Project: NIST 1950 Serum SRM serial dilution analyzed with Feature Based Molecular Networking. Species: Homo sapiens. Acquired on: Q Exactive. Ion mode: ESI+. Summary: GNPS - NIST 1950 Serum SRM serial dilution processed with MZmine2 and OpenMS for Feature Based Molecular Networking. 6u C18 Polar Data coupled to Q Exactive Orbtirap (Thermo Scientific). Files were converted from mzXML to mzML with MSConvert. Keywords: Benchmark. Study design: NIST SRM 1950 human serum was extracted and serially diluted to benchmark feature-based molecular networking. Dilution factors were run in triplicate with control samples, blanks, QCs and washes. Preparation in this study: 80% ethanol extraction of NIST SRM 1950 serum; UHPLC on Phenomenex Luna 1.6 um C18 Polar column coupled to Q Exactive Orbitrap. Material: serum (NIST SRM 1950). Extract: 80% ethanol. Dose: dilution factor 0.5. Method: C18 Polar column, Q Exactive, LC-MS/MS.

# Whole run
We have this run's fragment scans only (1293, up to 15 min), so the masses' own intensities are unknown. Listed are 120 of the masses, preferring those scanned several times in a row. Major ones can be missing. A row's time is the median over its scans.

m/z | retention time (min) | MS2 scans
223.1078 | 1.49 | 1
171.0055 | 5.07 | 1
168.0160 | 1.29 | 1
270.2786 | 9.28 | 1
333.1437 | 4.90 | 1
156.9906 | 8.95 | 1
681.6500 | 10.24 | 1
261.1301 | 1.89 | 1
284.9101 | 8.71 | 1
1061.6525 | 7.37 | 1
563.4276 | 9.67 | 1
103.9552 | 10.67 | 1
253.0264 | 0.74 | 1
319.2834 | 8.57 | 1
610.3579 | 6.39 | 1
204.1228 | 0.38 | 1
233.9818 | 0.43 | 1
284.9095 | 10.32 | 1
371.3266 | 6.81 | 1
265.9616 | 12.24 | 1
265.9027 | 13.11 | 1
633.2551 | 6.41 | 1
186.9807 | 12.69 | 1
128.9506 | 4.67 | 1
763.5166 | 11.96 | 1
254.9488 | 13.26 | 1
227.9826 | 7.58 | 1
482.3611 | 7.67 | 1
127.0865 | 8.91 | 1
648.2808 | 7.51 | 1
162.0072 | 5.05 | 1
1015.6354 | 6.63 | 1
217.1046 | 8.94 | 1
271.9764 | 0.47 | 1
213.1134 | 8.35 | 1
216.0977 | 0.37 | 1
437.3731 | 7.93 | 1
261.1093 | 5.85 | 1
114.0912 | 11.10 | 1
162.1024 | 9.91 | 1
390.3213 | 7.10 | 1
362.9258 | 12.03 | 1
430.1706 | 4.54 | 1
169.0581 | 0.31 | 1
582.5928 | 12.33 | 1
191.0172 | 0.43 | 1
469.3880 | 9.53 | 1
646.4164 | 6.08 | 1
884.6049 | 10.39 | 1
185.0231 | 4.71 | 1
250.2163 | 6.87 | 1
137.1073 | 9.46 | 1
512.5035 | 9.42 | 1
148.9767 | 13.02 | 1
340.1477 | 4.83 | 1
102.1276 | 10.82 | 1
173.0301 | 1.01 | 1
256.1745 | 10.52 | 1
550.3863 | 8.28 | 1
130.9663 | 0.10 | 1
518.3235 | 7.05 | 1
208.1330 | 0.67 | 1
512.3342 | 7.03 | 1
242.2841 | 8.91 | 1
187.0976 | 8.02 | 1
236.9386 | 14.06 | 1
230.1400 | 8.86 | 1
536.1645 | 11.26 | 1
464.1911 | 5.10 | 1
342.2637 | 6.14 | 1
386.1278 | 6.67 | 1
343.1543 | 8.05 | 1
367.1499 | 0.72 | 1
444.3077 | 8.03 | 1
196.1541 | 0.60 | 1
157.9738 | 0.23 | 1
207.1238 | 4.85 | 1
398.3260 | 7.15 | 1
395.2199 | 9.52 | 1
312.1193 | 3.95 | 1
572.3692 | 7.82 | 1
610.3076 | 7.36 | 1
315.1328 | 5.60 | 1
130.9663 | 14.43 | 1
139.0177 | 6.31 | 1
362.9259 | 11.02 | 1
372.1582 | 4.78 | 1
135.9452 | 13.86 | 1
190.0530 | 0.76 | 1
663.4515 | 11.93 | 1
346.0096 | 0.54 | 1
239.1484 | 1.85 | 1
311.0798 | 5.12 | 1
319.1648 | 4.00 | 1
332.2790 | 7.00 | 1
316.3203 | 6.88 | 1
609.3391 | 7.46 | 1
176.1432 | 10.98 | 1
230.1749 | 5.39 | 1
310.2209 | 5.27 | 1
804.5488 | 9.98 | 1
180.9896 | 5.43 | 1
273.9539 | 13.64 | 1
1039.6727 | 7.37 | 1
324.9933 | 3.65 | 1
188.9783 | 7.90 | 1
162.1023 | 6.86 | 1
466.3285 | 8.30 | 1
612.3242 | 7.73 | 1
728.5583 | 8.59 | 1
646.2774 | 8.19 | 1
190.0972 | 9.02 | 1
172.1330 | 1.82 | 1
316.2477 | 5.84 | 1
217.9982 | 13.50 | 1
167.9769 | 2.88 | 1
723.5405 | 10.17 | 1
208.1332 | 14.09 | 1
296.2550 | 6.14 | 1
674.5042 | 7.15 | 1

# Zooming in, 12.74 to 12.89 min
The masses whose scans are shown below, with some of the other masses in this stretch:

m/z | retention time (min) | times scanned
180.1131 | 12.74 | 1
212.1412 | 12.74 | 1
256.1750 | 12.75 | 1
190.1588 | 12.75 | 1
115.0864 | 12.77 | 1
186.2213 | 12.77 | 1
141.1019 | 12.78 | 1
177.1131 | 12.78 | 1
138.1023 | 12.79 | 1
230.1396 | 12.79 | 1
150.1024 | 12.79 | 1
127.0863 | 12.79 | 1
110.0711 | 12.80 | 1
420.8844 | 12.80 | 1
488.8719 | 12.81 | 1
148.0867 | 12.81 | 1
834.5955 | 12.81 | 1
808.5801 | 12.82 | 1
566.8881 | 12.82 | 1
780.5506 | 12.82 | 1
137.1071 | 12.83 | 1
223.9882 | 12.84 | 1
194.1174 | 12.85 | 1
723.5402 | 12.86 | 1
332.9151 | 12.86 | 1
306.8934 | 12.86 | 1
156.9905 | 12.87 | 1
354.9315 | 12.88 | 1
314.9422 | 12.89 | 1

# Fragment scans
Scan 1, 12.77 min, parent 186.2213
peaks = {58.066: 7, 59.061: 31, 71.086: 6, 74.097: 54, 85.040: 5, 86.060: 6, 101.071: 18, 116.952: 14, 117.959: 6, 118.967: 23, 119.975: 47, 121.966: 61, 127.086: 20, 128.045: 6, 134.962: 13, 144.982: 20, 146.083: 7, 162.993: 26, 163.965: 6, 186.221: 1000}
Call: Composition C12H28N+; not identified further.

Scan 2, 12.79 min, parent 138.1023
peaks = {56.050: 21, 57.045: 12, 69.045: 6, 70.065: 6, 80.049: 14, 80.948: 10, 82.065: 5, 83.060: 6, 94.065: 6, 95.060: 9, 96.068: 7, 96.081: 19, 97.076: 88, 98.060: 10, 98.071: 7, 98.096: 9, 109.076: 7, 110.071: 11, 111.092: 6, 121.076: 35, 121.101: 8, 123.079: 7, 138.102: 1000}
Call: Composition C7H12N3+; not identified further.
Annotated peaks: 56.050 = C3H6N+ (loss of C4H6N2) | 57.045 = C2H5N2+ (loss of C5H7N) | 69.045 = C3H5N2+ (loss of C4H7N) | 70.065 = C4H8N+ (loss of C3H4N2) | 80.049 = C5H6N+ (loss of C2H6N2) | 82.065 = C5H8N+ (loss of C2H4N2) | 83.060 = C4H7N2+ (loss of C3H5N) | 94.065 = C6H8N+ (loss of CH4N2) | 95.060 = C5H7N2+ (loss of C2H5N) | 96.081 = C6H10N+ (loss of CH2N2) | 97.076 = C5H9N2+ (loss of C2H3N) | 98.071 = C4H8N3+ (loss of C3H4) | 98.096 = C6H12N+ (loss of CN2) | 109.076 = C6H9N2+ (loss of CH3N) | 110.071 = C5H8N3+ (loss of C2H4) | 111.092 = C6H11N2+ (loss of HCN) | 121.076 = C7H9N2+ (loss of NH3) | 138.102 = C7H12N3+ (precursor)

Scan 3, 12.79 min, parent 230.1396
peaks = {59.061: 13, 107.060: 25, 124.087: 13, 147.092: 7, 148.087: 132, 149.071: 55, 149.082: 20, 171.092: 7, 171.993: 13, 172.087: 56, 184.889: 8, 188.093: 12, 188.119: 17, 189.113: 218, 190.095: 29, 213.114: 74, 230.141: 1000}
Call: Composition C12H16N5+; not identified further.
Annotated peaks: 59.061 = C2H7N2+ (loss of C10H9N3) | 107.060 = C6H7N2+ (loss of C6H9N3) | 124.087 = C6H10N3+ (loss of C6H6N2) | 148.087 = C8H10N3+ (loss of C4H6N2) | 149.082 = C7H9N4+ (loss of C5H7N) | 172.087 = C10H10N3+ (loss of C2H6N2) | 188.093 = C9H10N5+ (loss of C3H6) | 188.119 = C11H14N3+ (loss of CH2N2) | 189.113 = C10H13N4+ (loss of C2H3N) | 230.141 = C12H16N5+ (precursor)

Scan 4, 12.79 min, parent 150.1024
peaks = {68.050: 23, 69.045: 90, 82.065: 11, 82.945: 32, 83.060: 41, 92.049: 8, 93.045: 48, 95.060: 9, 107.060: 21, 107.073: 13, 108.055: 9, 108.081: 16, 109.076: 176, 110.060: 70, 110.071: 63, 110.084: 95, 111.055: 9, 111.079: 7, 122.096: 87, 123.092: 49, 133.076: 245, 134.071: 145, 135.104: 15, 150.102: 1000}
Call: Composition C8H12N3+; not identified further.
Annotated peaks: 68.050 = C4H6N+ (loss of C4H6N2) | 69.045 = C3H5N2+ (loss of C5H7N) | 82.065 = C5H8N+ (loss of C3H4N2) | 83.060 = C4H7N2+ (loss of C4H5N) | 93.045 = C5H5N2+ (loss of C3H7N) | 107.060 = C6H7N2+ (loss of C2H5N) | 108.081 = C7H10N+ (loss of CH2N2) | 109.076 = C6H9N2+ (loss of C2H3N) | 110.071 = C5H8N3+ (loss of C3H4) | 123.092 = C7H11N2+ (loss of HCN) | 133.076 = C8H9N2+ (loss of NH3) | 134.071 = C7H8N3+ (loss of CH4) | 150.102 = C8H12N3+ (precursor)

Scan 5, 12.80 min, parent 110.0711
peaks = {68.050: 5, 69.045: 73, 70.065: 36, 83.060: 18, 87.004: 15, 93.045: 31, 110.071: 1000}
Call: Composition C5H8N3+; not identified further.
Annotated peaks: 68.050 = C4H6N+ (loss of CH2N2) | 69.045 = C3H5N2+ (loss of C2H3N) | 70.065 = C4H8N+ (loss of CN2) | 83.060 = C4H7N2+ (loss of HCN) | 93.045 = C5H5N2+ (loss of NH3) | 110.071 = C5H8N3+ (precursor)

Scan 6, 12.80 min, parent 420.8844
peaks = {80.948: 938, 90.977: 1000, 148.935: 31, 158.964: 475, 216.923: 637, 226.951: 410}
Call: Likely inorganic or metal-containing ion.

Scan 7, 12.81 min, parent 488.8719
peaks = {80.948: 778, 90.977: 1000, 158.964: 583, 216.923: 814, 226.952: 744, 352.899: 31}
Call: Likely inorganic or metal-containing ion.

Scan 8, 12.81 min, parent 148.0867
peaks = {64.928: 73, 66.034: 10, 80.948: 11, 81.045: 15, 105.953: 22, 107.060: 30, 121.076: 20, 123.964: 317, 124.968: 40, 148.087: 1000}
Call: Tentative composition C8H10N3+.

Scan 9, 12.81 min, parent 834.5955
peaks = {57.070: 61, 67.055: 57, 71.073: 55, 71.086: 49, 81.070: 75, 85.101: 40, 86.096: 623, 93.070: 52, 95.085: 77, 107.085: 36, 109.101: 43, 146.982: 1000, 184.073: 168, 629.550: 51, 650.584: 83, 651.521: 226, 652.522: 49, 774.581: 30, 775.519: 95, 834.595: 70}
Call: Likely formula C46H86NO8P ([M+Na]+, ion C46H86NNaO8P+). Likely class: Glycerophospholipids.
Annotated peaks: 57.070 = C4H9+ | 67.055 = C5H7+ | 71.086 = C5H11+ | 81.070 = C6H9+ | 85.101 = C6H13+ | 86.096 = C5H12N+ | 93.070 = C7H9+ | 95.085 = C7H11+ | 109.101 = C8H13+ | 146.982 = C2H5NaO4P+ | 834.595 = C46H86NNaO8P+ (precursor)

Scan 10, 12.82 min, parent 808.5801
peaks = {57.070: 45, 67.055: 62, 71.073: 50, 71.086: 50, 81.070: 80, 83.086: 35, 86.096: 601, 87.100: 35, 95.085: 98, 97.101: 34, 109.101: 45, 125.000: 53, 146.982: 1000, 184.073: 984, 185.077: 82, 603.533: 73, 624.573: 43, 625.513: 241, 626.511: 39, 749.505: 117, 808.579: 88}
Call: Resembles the [M+Na]+ spectrum of PC 34:1 (m/z 782.5670); the precursor differs by +C2H2. Ion C44H84NNaO8P+, neutral C44H84NO8P. The scaffold is a hypothesis.
Annotated peaks: 71.086 = C5H11+ | 81.070 = C6H9+ | 83.086 = C6H11+ | 86.096 = C5H12N+ | 95.085 = C7H11+ | 97.101 = C7H13+ | 109.101 = C8H13+ | 146.982 = C2H5NaO4P+ | 808.579 = C44H84NNaO8P+ (precursor)

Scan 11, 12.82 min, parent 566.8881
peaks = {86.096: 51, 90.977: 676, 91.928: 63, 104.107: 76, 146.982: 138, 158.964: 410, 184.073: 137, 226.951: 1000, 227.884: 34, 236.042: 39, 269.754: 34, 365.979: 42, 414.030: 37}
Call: Likely salt cluster ion.

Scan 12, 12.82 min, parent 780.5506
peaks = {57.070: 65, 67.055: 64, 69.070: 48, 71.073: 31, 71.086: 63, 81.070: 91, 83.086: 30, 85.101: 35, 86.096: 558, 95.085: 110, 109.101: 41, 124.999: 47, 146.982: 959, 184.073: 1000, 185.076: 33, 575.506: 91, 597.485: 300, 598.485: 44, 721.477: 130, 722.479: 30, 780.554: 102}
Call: Composition C42H80NNaO8P+; not identified further. Likely class: Glycerophospholipids.
Annotated peaks: 57.070 = C4H9+ | 67.055 = C5H7+ | 69.070 = C5H9+ | 71.086 = C5H11+ | 81.070 = C6H9+ | 86.096 = C5H12N+ | 95.085 = C7H11+ | 109.101 = C8H13+ | 146.982 = C2H5NaO4P+ | 721.477 = C39H71NaO8P+ (loss of C3H9N) | 780.554 = C42H80NNaO8P+ (precursor)

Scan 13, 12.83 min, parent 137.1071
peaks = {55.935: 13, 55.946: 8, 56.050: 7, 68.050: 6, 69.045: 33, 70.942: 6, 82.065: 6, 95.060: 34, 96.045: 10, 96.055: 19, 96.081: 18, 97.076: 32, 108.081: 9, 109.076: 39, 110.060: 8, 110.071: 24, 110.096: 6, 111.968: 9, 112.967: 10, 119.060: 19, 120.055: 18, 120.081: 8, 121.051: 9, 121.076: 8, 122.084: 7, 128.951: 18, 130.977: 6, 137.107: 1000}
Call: Composition C8H13N2+; not identified further.
Annotated peaks: 56.050 = C3H6N+ (loss of C5H7N) | 68.050 = C4H6N+ (loss of C4H7N) | 69.045 = C3H5N2+ (loss of C5H8) | 82.065 = C5H8N+ (loss of C3H5N) | 95.060 = C5H7N2+ (loss of C3H6) | 96.081 = C6H10N+ (loss of C2H3N) | 97.076 = C5H9N2+ (loss of C3H4) | 108.081 = C7H10N+ (loss of CH3N) | 109.076 = C6H9N2+ (loss of C2H4) | 110.096 = C7H12N+ (loss of HCN) | 120.081 = C8H10N+ (loss of NH3) | 121.076 = C7H9N2+ (loss of CH4) | 122.084 = C7H10N2+• | 137.107 = C8H13N2+ (precursor)

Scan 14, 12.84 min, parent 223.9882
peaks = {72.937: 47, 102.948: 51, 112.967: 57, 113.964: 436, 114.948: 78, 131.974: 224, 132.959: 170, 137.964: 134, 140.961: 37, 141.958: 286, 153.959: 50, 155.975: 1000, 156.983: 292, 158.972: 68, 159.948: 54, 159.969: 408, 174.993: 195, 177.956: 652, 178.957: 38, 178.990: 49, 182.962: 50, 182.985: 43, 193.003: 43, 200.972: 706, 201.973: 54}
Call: Likely inorganic or metal-containing ion.

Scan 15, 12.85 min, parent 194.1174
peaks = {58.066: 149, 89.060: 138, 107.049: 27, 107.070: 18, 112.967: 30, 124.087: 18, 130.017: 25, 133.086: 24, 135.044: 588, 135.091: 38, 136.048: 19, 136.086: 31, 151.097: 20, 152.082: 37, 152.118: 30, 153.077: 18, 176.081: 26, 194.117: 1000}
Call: Composition C11H16NO2+; not identified further.
Annotated peaks: 58.066 = C3H8N+ (loss of C8H8O2) | 107.049 = C7H7O+ (loss of C4H9NO) | 135.044 = C8H7O2+ (loss of C3H9N) | 194.117 = C11H16NO2+ (precursor)
Structure candidates for C11H16NO2 [M]+, most likely first: (4-carboxyphenyl)methyl-trimethylazanium, C[N+](C)(C)Cc1ccc(C(=O)O)cc1, p=28% | none of these, p=72%

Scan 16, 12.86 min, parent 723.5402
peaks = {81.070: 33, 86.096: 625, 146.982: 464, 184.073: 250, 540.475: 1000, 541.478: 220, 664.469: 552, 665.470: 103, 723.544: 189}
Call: Likely formula C39H77N2O6P ([M+Na]+, ion C39H77N2NaO6P+). Likely class: Sphingolipids.
Annotated peaks: 86.096 = C5H12N+ | 146.982 = C2H5NaO4P+ | 540.475 = C34H63NNaO2+ (loss of C5H14NO4P) | 664.469 = C36H68NNaO6P+ (loss of C3H9N) | 723.544 = C39H77N2NaO6P+ (precursor)

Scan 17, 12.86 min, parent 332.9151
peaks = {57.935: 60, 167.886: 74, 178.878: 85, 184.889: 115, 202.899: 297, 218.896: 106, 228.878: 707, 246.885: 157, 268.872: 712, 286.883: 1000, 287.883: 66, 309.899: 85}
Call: Likely inorganic or metal-containing ion.

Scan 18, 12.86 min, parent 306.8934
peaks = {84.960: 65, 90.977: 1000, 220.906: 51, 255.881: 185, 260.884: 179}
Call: Likely inorganic or metal-containing ion.

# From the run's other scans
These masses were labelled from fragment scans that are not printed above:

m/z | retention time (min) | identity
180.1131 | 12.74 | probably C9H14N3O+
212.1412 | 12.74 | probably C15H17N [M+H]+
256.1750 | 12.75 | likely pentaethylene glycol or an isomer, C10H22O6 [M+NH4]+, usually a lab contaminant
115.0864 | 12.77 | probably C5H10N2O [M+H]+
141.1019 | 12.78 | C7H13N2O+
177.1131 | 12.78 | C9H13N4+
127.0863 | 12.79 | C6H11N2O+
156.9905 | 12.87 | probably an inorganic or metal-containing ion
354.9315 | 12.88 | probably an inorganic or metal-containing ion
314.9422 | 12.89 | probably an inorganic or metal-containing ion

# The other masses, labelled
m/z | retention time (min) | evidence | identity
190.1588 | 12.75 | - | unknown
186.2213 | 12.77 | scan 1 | probably C12H28N+
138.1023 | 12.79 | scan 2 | C7H12N3+
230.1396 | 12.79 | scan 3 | C12H16N5+
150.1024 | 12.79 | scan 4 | C8H12N3+
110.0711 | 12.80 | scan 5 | C5H8N3+
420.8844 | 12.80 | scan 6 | probably an inorganic or metal-containing ion
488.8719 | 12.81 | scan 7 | probably an inorganic or metal-containing ion
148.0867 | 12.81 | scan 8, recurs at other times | tentatively C8H10N3+ (perhaps background, or a peak's tail)
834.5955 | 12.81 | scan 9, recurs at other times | probably C46H86NO8P [M+Na]+ (perhaps background, or a peak's tail)
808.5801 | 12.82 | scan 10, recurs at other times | probably C44H84NO8P [M+Na]+ (perhaps background, or a peak's tail)
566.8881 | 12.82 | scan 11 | probably a salt cluster ion
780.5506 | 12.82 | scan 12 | C42H80NNaO8P+
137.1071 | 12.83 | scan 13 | C8H13N2+
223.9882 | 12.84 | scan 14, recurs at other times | probably an inorganic or metal-containing ion (perhaps background, or a peak's tail)
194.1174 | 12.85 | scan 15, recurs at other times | C11H16NO2+ (perhaps background, or a peak's tail)
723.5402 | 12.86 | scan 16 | probably C39H77N2O6P [M+Na]+
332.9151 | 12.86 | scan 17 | probably an inorganic or metal-containing ion
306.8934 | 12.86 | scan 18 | probably an inorganic or metal-containing ion